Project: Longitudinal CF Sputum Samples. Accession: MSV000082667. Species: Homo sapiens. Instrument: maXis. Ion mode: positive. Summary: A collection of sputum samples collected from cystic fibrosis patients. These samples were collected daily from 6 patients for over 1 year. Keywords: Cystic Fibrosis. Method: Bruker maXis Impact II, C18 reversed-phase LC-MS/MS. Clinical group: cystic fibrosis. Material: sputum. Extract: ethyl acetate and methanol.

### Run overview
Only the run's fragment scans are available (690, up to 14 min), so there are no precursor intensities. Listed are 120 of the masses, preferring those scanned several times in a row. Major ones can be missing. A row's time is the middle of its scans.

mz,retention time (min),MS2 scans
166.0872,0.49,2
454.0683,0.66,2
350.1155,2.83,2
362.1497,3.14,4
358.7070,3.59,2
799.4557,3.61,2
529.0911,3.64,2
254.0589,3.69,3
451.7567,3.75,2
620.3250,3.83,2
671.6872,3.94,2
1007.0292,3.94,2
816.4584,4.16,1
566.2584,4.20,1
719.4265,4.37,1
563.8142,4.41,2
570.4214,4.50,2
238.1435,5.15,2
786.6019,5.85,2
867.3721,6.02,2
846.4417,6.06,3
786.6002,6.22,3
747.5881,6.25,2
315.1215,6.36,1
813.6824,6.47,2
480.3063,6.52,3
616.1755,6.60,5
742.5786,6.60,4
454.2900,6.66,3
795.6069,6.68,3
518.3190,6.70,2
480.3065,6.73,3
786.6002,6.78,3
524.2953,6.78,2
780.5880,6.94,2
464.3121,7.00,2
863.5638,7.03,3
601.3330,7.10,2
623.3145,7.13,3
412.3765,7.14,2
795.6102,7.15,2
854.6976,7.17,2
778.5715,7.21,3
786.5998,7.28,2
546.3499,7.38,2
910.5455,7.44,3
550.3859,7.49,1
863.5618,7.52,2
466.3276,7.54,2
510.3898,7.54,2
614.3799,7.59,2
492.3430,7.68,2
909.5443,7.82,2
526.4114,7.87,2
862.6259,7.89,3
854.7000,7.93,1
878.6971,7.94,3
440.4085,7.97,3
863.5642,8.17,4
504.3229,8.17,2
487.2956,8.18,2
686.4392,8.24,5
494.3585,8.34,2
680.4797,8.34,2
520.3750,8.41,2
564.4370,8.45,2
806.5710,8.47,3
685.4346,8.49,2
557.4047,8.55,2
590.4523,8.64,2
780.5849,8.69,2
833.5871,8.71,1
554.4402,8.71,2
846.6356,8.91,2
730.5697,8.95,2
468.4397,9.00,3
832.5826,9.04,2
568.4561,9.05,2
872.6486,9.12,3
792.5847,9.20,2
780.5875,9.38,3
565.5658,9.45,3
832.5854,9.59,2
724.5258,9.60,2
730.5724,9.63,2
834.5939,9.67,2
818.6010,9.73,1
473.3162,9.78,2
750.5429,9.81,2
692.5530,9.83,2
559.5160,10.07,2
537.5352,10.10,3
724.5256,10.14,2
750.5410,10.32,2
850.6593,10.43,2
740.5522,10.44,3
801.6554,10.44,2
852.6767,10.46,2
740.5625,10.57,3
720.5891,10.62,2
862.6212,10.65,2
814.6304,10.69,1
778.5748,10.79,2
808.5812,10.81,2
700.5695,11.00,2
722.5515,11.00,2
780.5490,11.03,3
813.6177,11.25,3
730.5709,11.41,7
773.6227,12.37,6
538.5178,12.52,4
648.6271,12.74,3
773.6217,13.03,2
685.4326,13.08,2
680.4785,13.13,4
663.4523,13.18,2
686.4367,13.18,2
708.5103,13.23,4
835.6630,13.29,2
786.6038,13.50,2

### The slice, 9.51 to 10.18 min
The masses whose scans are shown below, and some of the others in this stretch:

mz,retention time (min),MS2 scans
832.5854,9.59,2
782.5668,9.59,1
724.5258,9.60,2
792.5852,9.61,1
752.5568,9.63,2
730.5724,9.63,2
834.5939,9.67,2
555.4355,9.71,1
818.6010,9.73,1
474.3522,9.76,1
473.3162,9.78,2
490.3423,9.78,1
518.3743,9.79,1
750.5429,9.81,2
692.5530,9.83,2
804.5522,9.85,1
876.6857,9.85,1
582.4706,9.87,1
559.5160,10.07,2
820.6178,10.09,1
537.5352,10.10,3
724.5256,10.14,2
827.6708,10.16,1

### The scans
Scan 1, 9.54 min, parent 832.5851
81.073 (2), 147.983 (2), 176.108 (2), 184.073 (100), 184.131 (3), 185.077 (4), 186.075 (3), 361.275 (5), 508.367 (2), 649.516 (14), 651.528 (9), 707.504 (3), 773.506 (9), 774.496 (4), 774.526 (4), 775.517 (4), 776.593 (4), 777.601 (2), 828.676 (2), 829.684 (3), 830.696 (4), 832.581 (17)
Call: Assigned product ions: 776.593 C46H83NO6P+, 773.506 C45H74O8P+, 361.275 C23H37O3+. C48H83NO8P+; most likely C48H82NO8P as [M+H]+. No structure assigned. Confidence 0.92. Likely class: Glycerophospholipids.

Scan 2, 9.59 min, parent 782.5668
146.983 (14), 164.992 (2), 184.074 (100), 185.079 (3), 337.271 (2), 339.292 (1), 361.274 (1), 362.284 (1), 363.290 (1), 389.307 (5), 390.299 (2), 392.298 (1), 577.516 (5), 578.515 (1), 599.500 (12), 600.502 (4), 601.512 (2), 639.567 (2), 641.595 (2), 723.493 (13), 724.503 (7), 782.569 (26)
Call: Assigned ions: 723.493 C39H73NaO8P+, 146.983 C4H4O4P+. The ion is C42H82NNaO8P+. Confidence 0.97. Likely class: Glycerophospholipids.

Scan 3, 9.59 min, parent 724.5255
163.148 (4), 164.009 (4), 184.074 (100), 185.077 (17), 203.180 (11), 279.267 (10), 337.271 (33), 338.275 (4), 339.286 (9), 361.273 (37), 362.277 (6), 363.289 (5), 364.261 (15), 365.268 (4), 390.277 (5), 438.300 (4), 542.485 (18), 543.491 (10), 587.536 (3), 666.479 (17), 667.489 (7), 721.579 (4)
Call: Peaks explained: 666.479 C38H69NO6P+, 361.273 C23H37O3+, 337.271 C21H37O3+, 203.180 C15H23+. The ion is C41H75NO7P+. Confidence 0.99. Likely class: Glycerophospholipids.

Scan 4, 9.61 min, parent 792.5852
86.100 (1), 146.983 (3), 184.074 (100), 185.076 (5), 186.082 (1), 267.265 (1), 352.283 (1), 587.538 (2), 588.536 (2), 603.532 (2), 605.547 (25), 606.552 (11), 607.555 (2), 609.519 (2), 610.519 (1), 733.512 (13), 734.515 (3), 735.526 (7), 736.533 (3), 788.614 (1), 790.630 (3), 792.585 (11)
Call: Ion formula probably C46H83NO7P+. This scan alone may not settle the call. Confidence 0.64.

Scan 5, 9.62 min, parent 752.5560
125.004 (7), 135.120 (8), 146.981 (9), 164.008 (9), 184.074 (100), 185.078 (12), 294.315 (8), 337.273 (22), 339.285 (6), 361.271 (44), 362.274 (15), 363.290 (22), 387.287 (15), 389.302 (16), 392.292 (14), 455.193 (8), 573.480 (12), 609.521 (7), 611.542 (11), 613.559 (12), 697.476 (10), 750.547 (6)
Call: The ion is C41H80NNaO7P+. Confidence 0.97. Likely class: Glycerophospholipids. Another ion of the same compound would help confirm this.

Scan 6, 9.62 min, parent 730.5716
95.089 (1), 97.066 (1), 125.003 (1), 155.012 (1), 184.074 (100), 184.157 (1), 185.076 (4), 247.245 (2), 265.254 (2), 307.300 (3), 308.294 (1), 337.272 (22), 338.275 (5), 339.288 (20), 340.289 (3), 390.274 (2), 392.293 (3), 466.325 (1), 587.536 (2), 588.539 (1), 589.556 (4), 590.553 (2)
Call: Fragment formulas: 339.288 C21H39O3+, 337.272 C21H37O3+. The ion is C41H81NO7P+. Confidence 1.00. Likely class: Glycerophospholipids.

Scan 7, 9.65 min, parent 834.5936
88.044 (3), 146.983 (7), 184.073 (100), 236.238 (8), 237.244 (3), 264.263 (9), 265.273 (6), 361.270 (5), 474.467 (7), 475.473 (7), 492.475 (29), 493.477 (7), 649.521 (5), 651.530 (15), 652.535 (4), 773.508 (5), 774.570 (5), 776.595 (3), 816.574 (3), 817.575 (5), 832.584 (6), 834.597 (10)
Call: Peaks explained: 492.475 C32H62NO2+, 236.238 C16H30N+, 146.983 C4H4O4P+. Tentatively the lipid PC 40:6 (C48H84NO8P, [M+H]+). Confidence 0.58.

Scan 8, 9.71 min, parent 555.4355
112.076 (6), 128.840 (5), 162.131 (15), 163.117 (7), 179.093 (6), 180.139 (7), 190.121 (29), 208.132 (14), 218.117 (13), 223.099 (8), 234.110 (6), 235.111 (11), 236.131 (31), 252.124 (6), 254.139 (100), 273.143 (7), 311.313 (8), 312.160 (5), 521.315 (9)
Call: Ion formula probably C31H59N2O6+. Another ion of the same compound would help confirm this. Confidence 0.78.

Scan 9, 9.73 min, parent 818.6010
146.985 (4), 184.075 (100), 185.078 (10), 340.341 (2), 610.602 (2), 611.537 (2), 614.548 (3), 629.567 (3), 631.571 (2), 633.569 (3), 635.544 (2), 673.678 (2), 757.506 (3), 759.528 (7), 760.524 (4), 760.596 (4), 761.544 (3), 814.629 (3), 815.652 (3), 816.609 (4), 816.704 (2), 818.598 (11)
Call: Tentatively the lipid PC O-40:7 (C48H84NO7P, [M+H]+). Confidence 0.64.

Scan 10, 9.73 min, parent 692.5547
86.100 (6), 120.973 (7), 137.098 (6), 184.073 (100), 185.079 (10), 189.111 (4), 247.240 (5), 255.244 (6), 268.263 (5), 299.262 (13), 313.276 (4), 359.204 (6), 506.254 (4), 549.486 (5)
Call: Fragments: 549.486 C35H65O4+, 185.079 C9H13O4+. Lipid: PC O-30:0 (C38H78NO7P, [M+H]+). Only the total of carbons and double bonds is known.

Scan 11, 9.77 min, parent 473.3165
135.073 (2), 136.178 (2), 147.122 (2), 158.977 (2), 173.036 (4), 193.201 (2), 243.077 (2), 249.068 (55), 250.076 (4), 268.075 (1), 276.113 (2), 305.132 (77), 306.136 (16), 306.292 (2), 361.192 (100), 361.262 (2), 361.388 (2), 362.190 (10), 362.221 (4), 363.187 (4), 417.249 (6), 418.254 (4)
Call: Fragments: 361.192 C21H30O3P+, 305.132 C17H22O3P+. C29H46O3P+; most likely C29H45O3P as [M+H]+. No structure assigned. Confidence 0.93. Likely class: Benzene and substituted derivatives.
Candidates for C29H45O3P [M+H]+, with the chance of each: CC(C)(C)c1ccc(OP(C)(=O)Oc2ccc(C(C)(C)C)cc2C(C)(C)C)c(C(C)(C)C)c1 (0.25); bis(2,4-ditert-butylphenyl) methyl phosphite, COP(Oc1ccc(C(C)(C)C)cc1C(C)(C)C)Oc1ccc(C(C)(C)C)cc1C(C)(C)C (0.14); Cc1cc(C(C)(C)C)c(OP(O)Oc2ccc(C(C)(C)C)cc2C(C)(C)C)c(C(C)(C)C)c1 (0.11); other (0.50)

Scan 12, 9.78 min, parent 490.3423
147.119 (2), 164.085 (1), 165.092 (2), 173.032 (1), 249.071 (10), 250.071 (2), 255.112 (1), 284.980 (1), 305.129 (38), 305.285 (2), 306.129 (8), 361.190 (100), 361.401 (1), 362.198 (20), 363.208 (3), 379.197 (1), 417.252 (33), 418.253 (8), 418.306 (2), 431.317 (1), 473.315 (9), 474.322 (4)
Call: Elutes with scan 11, and together they fit one molecule, C29H45O3P, as [M+H]+ there and [M+NH4]+ here. So this ion is probably C29H49NO3P+.
Candidates for C29H45O3P [M+NH4]+, with the chance of each: bis(2,4-ditert-butylphenyl) methyl phosphite, COP(Oc1ccc(C(C)(C)C)cc1C(C)(C)C)Oc1ccc(C(C)(C)C)cc1C(C)(C)C (0.29); CC(C)(C)c1ccc(OP(C)(=O)Oc2ccc(C(C)(C)C)cc2C(C)(C)C)c(C(C)(C)C)c1 (0.08); other (0.63)

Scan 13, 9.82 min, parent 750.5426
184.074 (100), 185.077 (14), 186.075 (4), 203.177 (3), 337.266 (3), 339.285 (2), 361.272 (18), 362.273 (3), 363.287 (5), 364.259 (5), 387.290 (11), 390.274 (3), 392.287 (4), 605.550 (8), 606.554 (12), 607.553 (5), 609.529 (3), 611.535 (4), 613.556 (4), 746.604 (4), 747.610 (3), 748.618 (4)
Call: Assigned product ions: 606.554 C42H72NO+, 605.550 C39H73O4+, 387.290 C25H39O3+, 364.259 C18H39NO4P+, 363.287 C23H39O3+, 361.272 C23H37O3+. The ion is C43H77NO7P+. Confidence 0.96. Likely class: Glycerophospholipids.

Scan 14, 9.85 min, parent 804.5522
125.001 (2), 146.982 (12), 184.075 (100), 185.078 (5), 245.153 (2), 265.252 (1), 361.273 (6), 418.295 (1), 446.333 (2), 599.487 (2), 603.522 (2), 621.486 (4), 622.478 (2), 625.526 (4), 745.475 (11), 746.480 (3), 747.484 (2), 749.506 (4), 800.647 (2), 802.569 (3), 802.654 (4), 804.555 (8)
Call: C46H79NO8P+; most likely C46H78NO8P as [M+H]+. No structure assigned. Confidence 0.84. Likely class: Glycerophospholipids. This scan alone may not settle the call.

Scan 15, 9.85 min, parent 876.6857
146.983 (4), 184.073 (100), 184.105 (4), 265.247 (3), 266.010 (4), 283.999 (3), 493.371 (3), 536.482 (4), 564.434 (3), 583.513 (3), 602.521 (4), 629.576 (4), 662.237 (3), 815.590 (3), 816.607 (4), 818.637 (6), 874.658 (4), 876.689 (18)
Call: Assigned ions: 818.637 C49H89NO6P+, 146.983 C4H4O4P+. Tentatively the lipid PC O-44:6 (C52H94NO7P, [M+H]+). Confidence 0.51.

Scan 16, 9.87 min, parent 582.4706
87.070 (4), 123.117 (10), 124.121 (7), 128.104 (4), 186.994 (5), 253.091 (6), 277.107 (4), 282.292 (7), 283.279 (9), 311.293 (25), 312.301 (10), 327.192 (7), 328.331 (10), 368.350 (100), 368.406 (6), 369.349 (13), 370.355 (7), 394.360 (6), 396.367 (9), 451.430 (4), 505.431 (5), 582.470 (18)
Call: The ion is C34H64NO6+. This scan alone may not settle the call. Confidence 0.91.

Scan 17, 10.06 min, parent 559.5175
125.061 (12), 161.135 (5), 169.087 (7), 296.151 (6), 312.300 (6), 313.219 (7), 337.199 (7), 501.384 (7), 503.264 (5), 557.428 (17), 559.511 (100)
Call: The ion is C34H68N2NaO2+. Another ion of the same compound would help confirm this.

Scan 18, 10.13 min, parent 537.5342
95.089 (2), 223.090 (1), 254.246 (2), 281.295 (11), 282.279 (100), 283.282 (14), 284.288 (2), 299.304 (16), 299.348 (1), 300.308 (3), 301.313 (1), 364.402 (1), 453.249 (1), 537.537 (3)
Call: Peaks explained: 299.304 C18H39N2O+, 282.279 C18H36NO+, 281.295 C18H37N2+. [M+H]+ of C34H68N2O2; a weak lead is N-[2-(hexadecanoylamino)ethyl]hexadecanamide, CCCCCCCCCCCCCCCC(=O)NCCNC(=O)CCCCCCCCCCCCCCC or something close to it. Confidence 0.68. Likely class: Fatty Acyls.

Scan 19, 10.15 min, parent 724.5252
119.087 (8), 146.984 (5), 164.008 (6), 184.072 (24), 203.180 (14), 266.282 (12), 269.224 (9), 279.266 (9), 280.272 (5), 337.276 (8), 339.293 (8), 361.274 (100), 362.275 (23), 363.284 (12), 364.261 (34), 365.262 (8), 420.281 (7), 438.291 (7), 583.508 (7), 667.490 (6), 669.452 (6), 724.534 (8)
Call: Fragment formulas: 583.508 C39H67O3+, 361.274 C23H37O3+, 279.266 C19H35O+, 269.224 C20H29+, 266.282 C18H36N+, 203.180 C15H23+. The ion is C41H75NO7P+. Confidence 1.00. Likely class: Glycerophospholipids.

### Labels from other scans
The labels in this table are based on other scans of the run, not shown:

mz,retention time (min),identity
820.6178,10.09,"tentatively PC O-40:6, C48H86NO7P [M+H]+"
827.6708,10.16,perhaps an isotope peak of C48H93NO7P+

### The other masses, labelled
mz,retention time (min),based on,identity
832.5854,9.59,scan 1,probably C48H82NO8P [M+H]+
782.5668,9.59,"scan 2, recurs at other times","C42H82NNaO8P+ (perhaps background, or a peak's tail)"
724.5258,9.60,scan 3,C41H75NO7P+
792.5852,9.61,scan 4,tentatively C46H83NO7P+
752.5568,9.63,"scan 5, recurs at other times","probably C41H80NNaO7P+ (perhaps background, or a peak's tail)"
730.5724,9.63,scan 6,C41H81NO7P+
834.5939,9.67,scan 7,"tentatively PC 40:6, C48H84NO8P [M+H]+"
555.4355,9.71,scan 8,tentatively C31H59N2O6+
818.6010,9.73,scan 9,"tentatively PC O-40:7, C48H84NO7P [M+H]+"
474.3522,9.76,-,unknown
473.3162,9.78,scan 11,probably C29H45O3P [M+H]+
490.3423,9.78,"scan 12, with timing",probably [M+NH4]+ of the molecule that gives 473.3162 (C29H45O3P)
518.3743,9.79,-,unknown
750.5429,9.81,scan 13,C43H77NO7P+
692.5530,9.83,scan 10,"PC O-30:0, C38H78NO7P [M+H]+"
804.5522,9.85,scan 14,probably C46H78NO8P [M+H]+
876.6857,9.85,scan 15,"tentatively PC O-44:6, C52H94NO7P [M+H]+"
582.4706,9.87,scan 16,probably C34H64NO6+
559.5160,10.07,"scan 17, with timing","probably [M+Na]+ of the molecule that gives 537.5352 (tentatively N-[2-(hexadecanoylamino)ethyl]hexadecanamide or an isomer), usually a lab contaminant"
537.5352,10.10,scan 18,"tentatively N-[2-(hexadecanoylamino)ethyl]hexadecanamide or an isomer, C34H68N2O2 [M+H]+, usually a lab contaminant"
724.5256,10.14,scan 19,C41H75NO7P+

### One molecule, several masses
- At 9.78 min, 2 masses probably come from one molecule, C29H45O3P: 473.3162 [M+H]+ and 490.3423 [M+NH4]+.
- At 10.10 min, 2 masses probably come from one molecule, tentatively N-[2-(hexadecanoylamino)ethyl]hexadecanamide or an isomer (C34H68N2O2), usually a lab contaminant: 537.5352 [M+H]+ and 559.5160 [M+Na]+.